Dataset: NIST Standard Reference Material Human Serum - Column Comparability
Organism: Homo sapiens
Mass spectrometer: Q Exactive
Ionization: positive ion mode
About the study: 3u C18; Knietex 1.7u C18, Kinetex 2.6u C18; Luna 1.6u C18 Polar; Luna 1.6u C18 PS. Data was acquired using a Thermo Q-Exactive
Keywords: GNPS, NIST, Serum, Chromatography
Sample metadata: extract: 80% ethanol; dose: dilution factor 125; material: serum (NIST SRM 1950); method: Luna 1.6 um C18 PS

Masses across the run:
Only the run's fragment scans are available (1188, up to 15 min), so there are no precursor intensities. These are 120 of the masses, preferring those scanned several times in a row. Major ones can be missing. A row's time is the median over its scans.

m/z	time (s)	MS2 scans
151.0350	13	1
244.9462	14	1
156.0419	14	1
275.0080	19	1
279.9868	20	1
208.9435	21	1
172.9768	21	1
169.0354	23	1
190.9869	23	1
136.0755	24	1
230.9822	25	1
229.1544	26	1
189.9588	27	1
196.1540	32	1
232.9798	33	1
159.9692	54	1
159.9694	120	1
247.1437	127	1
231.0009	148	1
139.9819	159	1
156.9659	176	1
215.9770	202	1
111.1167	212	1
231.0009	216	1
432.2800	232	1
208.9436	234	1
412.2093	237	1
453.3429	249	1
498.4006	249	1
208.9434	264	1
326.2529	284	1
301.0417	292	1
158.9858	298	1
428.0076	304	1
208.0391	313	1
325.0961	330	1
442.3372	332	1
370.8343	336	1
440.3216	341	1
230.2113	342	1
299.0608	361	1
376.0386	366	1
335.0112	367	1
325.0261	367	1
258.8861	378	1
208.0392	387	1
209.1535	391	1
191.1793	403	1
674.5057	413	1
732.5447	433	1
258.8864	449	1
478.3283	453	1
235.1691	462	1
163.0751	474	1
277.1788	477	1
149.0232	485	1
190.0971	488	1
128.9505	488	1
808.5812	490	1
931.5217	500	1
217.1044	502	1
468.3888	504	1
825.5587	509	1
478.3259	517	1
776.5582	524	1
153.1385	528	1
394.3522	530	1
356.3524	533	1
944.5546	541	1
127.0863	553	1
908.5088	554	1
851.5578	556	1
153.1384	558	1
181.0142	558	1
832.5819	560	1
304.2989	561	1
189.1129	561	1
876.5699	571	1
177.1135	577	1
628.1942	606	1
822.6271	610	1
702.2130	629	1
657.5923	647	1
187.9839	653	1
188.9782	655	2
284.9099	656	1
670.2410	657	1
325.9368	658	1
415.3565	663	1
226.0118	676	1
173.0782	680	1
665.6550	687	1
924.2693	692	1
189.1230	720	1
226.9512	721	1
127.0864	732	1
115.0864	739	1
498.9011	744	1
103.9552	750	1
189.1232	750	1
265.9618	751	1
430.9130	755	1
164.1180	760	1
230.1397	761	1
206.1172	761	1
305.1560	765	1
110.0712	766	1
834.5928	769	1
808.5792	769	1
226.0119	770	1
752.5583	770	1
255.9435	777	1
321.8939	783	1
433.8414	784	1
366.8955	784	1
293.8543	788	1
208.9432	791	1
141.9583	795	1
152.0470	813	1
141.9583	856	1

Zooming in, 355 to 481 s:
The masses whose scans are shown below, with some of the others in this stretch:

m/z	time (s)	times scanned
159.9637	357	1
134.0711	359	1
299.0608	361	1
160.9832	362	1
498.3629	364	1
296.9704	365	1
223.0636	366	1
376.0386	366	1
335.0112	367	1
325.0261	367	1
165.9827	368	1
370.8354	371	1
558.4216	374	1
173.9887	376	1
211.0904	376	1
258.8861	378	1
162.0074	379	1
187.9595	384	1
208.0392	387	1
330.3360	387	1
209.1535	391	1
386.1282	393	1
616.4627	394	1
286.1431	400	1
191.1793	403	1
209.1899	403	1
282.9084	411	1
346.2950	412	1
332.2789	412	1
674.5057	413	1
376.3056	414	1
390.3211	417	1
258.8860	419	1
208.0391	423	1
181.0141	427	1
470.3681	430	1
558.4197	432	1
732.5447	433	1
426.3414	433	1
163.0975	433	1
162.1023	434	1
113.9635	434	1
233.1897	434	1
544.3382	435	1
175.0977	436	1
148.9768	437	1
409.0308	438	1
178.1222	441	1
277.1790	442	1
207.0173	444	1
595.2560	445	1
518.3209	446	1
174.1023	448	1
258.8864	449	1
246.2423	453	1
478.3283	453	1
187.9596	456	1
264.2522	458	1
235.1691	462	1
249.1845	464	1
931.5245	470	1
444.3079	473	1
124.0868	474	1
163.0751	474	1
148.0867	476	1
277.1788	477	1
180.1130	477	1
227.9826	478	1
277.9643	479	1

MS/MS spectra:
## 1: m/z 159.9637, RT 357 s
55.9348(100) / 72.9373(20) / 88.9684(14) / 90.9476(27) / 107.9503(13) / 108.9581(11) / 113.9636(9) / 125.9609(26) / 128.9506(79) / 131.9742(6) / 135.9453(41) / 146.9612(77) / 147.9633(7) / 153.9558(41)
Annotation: Likely inorganic or metal-containing ion. (p = 0.80)

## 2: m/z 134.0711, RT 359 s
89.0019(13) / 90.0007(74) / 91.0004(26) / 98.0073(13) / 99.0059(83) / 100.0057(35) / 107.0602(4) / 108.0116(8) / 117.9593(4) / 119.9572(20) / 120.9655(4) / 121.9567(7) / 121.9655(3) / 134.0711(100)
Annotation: Ion formula C7H8N3+; adduct and structure open. A better scan would help confirm this. Some main peaks are unassigned, so the spectrum may be mixed.

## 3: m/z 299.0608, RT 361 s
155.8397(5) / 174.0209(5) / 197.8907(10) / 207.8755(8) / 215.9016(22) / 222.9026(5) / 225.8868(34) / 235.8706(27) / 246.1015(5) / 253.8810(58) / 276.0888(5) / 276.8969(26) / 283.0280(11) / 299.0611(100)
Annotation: Likely inorganic or metal-containing ion. (p = 0.80)

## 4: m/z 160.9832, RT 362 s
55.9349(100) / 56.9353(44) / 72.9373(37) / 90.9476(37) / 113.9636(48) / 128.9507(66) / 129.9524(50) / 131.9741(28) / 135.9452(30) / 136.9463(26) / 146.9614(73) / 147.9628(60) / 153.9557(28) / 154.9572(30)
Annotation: Likely inorganic or metal-containing ion. (p = 0.80)

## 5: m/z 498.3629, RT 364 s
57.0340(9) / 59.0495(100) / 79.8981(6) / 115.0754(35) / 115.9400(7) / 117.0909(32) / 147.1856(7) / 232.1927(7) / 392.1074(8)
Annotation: Ion C24H52NO9+, likely [M+NH4]+ of C24H48O9; structure open. (p = 0.86). Likely class: Organooxygen compounds.
Assigned peaks: 117.0909 C6H13O2+; 115.0754 C6H11O2+; 59.0495 C3H7O+; 57.0340 C3H5O+

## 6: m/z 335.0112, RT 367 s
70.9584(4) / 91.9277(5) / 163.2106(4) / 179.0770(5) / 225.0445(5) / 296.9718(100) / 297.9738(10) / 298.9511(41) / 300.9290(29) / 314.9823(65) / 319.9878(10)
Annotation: Likely inorganic or metal-containing ion. (p = 0.80)

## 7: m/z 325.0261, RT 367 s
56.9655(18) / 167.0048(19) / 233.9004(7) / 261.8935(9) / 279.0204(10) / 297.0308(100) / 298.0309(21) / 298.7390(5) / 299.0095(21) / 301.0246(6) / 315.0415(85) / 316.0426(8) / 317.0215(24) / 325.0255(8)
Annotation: Probably not a sample metabolite as such: calcium adduct ion, CaC9H17O8S+. (p = 0.63)

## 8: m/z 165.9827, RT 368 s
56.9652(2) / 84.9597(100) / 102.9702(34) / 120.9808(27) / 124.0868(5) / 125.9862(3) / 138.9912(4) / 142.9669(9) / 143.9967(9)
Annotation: Likely inorganic or metal-containing ion. (p = 0.80)

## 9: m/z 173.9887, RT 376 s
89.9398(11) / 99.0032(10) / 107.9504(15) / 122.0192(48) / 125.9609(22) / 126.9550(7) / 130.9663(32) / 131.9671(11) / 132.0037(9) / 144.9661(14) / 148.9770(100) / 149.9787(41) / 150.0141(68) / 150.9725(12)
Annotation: Likely inorganic or metal-containing ion. (p = 0.80)

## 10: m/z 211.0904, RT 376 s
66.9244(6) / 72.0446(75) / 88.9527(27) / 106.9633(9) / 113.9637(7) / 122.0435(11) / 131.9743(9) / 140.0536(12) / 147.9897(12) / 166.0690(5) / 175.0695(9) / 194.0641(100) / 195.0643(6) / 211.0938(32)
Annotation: Neutral losses: NH3 to 194.0641. Ranked ion formulas (unconfirmed): C10H15N2OS+ 0.42. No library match.

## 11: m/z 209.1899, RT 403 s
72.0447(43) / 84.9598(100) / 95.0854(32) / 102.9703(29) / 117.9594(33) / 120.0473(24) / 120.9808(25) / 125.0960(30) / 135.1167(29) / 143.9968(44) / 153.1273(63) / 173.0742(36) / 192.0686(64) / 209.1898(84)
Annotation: Ion formula C14H25O+; adduct and structure open. Some main peaks are unassigned, so the spectrum may be mixed.

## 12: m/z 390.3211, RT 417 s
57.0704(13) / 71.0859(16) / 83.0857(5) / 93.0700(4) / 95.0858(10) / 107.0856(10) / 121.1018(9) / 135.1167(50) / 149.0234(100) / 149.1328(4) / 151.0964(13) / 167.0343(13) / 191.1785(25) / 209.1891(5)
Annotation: Ion C21H44NO5+, likely [M+NH4]+ of C21H40O5; structure open. (p = 0.81).
Assigned peaks: 209.1891 C14H25O+; 191.1785 C14H23+; 151.0964 C6H15O4+; 149.1328 C11H17+; 135.1167 C10H15+; 121.1018 C9H13+; 107.0856 C8H11+; 95.0858 C7H11+; 93.0700 C7H9+; 83.0857 C6H11+; 71.0859 C5H11+; 57.0704 C4H9+

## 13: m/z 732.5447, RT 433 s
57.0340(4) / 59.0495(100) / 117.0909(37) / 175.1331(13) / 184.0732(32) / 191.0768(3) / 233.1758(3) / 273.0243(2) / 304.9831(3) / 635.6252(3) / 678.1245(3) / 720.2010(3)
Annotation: No confident formula. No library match.

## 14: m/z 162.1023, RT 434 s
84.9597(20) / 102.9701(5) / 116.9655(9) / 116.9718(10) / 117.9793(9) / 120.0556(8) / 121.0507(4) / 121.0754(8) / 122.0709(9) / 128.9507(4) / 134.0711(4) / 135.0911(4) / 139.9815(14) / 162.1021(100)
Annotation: Best ion formula, uncertain: C9H12N3+. A better scan would help confirm this.

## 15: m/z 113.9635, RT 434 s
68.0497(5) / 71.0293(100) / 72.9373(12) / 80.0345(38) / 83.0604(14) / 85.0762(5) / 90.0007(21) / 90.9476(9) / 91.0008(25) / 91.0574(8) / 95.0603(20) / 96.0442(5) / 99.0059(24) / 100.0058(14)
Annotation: Probably not a sample metabolite as such: iron adduct ion, FeC2H4NO+. A better scan would help confirm this. (p = 0.95)

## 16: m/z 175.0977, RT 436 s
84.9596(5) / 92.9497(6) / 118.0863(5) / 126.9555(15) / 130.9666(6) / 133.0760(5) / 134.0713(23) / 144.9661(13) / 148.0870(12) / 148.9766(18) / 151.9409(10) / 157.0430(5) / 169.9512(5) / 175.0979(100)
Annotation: Best ion formula, uncertain: C9H11N4+. This ion alone may not settle the call.

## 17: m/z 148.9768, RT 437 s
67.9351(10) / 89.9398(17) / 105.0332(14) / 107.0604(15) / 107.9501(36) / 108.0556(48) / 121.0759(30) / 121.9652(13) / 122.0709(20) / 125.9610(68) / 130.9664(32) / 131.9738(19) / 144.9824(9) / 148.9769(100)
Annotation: Probably not a sample metabolite as such: iron adduct ion, FeC3H6N2Na+. (p = 0.97)

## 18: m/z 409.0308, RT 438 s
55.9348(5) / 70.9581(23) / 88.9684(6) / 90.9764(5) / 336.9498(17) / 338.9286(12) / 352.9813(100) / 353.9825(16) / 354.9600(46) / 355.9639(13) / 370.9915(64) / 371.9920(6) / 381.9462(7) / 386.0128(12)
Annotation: Likely inorganic or metal-containing ion. (p = 0.80)

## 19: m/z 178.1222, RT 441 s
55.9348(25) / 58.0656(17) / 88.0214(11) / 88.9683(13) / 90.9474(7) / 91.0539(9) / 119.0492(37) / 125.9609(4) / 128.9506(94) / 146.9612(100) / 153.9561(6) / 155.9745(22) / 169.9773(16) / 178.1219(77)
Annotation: Best ion formula, uncertain: C11H16NO+. Some main peaks are unassigned, so the spectrum may be mixed.

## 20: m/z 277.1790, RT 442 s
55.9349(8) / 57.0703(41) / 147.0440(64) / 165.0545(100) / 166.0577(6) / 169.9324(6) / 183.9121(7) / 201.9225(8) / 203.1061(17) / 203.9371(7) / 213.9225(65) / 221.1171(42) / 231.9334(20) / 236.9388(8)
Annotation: Likely 3,5-Di-tert-butyl-4-hydroxycinnamic acid, (E)-, CC(C)(C)c1cc(C=CC(=O)O)cc(C(C)(C)C)c1O (C17H24O3, [M+H]+). (p = 0.70). Likely class: Cinnamic acids and derivatives.
Ranked candidates for C17H24O3 [M+H]+: 3,5-Di-tert-butyl-4-hydroxycinnamic acid, (E)-, CC(C)(C)c1cc(C=CC(=O)O)cc(C(C)(C)C)c1O: 0.70; something else: 0.30
Assigned peaks: 221.1171 C13H17O3+; 203.1061 C13H15O2+; 165.0545 C9H9O3+; 147.0440 C9H7O2+ coumaroyl acylium; 57.0703 C4H9+

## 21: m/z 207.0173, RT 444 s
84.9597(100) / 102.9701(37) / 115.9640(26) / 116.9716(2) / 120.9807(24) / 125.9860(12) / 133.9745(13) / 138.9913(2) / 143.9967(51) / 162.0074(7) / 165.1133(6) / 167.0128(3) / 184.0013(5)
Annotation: Likely inorganic or metal-containing ion. (p = 0.80)

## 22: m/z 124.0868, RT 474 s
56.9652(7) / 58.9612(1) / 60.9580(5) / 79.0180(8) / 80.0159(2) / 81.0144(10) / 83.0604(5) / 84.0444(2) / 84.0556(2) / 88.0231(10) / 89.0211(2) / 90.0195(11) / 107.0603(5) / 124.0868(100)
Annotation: Ion formula C6H10N3+; adduct and structure open.

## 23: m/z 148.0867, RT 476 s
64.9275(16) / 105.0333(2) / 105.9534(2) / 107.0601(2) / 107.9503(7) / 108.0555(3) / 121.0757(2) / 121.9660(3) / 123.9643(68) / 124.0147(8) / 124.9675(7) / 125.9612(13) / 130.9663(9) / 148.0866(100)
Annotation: Best ion formula, uncertain: C8H10N3+. A better scan would help confirm this.

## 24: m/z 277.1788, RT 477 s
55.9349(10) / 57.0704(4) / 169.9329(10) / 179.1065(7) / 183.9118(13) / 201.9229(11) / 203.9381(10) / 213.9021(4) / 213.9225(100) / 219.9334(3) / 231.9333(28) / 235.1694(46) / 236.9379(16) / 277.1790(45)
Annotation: Best ion formula, uncertain: C17H25O3+. The call may need more than this one scan. Some main peaks are unassigned, so the spectrum may be mixed.

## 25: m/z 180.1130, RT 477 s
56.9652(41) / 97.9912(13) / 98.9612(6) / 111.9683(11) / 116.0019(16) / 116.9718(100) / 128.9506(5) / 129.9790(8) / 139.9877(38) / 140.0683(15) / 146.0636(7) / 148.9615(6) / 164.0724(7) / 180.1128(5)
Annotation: Best ion formula, uncertain: C9H14N3O+. This ion alone may not settle the call. Some main peaks are unassigned, so the spectrum may be mixed.

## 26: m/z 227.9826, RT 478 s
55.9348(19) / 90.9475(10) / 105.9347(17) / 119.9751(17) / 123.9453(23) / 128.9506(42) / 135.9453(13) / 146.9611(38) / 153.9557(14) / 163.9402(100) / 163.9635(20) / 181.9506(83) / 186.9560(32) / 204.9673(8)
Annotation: Likely inorganic or metal-containing ion. (p = 0.80)

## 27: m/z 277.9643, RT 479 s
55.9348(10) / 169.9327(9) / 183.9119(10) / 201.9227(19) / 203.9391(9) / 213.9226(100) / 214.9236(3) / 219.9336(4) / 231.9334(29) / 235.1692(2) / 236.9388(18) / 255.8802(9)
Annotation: Likely inorganic or metal-containing ion. (p = 0.80)

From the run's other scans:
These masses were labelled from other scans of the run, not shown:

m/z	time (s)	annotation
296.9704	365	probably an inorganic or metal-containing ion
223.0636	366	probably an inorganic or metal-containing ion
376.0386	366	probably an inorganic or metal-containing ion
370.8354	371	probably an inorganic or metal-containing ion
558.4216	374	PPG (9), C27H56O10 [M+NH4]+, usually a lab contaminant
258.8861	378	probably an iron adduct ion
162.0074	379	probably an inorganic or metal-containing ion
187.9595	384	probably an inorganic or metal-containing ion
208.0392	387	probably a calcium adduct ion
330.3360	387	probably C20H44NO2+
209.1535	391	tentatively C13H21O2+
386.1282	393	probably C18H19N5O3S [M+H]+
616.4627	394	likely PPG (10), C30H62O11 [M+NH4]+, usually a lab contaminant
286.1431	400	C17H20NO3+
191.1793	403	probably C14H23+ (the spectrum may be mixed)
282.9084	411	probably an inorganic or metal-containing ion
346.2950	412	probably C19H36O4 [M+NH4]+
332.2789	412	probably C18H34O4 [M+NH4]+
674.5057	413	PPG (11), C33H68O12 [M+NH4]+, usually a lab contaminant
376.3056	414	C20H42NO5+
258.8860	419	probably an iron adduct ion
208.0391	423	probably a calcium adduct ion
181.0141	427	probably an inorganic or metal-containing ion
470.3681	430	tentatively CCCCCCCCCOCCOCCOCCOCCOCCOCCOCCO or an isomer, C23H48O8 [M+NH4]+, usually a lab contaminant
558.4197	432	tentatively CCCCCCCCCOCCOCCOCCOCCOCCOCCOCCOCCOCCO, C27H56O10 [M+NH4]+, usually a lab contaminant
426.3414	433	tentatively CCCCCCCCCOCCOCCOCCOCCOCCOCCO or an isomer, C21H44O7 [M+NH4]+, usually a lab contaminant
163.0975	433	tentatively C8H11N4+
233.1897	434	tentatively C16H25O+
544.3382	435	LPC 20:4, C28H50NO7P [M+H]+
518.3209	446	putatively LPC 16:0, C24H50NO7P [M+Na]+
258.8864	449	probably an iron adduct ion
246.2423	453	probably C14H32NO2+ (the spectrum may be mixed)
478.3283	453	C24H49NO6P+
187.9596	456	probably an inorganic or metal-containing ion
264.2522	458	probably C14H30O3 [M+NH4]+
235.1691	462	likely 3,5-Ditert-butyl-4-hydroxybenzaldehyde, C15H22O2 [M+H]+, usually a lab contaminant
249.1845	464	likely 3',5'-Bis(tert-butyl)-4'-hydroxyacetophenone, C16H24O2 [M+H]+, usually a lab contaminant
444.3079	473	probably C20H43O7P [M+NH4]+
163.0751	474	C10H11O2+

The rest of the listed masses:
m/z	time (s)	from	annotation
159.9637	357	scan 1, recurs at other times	probably an inorganic or metal-containing ion (perhaps background, or a peak's tail)
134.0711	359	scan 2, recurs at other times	probably C7H8N3+ (the spectrum may be mixed) (perhaps background, or a peak's tail)
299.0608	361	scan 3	probably an inorganic or metal-containing ion
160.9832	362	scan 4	probably an inorganic or metal-containing ion
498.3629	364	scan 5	probably C24H48O9 [M+NH4]+
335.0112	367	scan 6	probably an inorganic or metal-containing ion
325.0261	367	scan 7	probably a calcium adduct ion
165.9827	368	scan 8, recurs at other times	probably an inorganic or metal-containing ion (perhaps background, or a peak's tail)
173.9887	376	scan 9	probably an inorganic or metal-containing ion
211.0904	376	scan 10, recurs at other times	unknown (perhaps background, or a peak's tail)
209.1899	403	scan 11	probably C14H25O+ (the spectrum may be mixed)
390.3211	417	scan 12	probably C21H40O5 [M+NH4]+
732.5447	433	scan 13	unknown
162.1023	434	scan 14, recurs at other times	tentatively C9H12N3+ (perhaps background, or a peak's tail)
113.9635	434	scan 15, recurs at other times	probably an iron adduct ion (perhaps background, or a peak's tail)
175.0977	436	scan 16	tentatively C9H11N4+
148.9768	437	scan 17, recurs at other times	probably an iron adduct ion (perhaps background, or a peak's tail)
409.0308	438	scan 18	probably an inorganic or metal-containing ion
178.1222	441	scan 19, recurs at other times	tentatively C11H16NO+ (the spectrum may be mixed) (perhaps background, or a peak's tail)
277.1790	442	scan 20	likely 3,5-Di-tert-butyl-4-hydroxycinnamic acid, (E)-, C17H24O3 [M+H]+, usually a lab contaminant
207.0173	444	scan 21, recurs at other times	probably an inorganic or metal-containing ion (perhaps background, or a peak's tail)
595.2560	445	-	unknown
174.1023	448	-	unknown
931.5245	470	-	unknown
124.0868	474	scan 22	probably C6H10N3+
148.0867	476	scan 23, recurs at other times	tentatively C8H10N3+ (perhaps background, or a peak's tail)
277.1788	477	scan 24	tentatively C17H25O3+ (the spectrum may be mixed)
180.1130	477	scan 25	tentatively C9H14N3O+ (the spectrum may be mixed)
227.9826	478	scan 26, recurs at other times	probably an inorganic or metal-containing ion (perhaps background, or a peak's tail)
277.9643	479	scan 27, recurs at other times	probably an inorganic or metal-containing ion (perhaps background, or a peak's tail)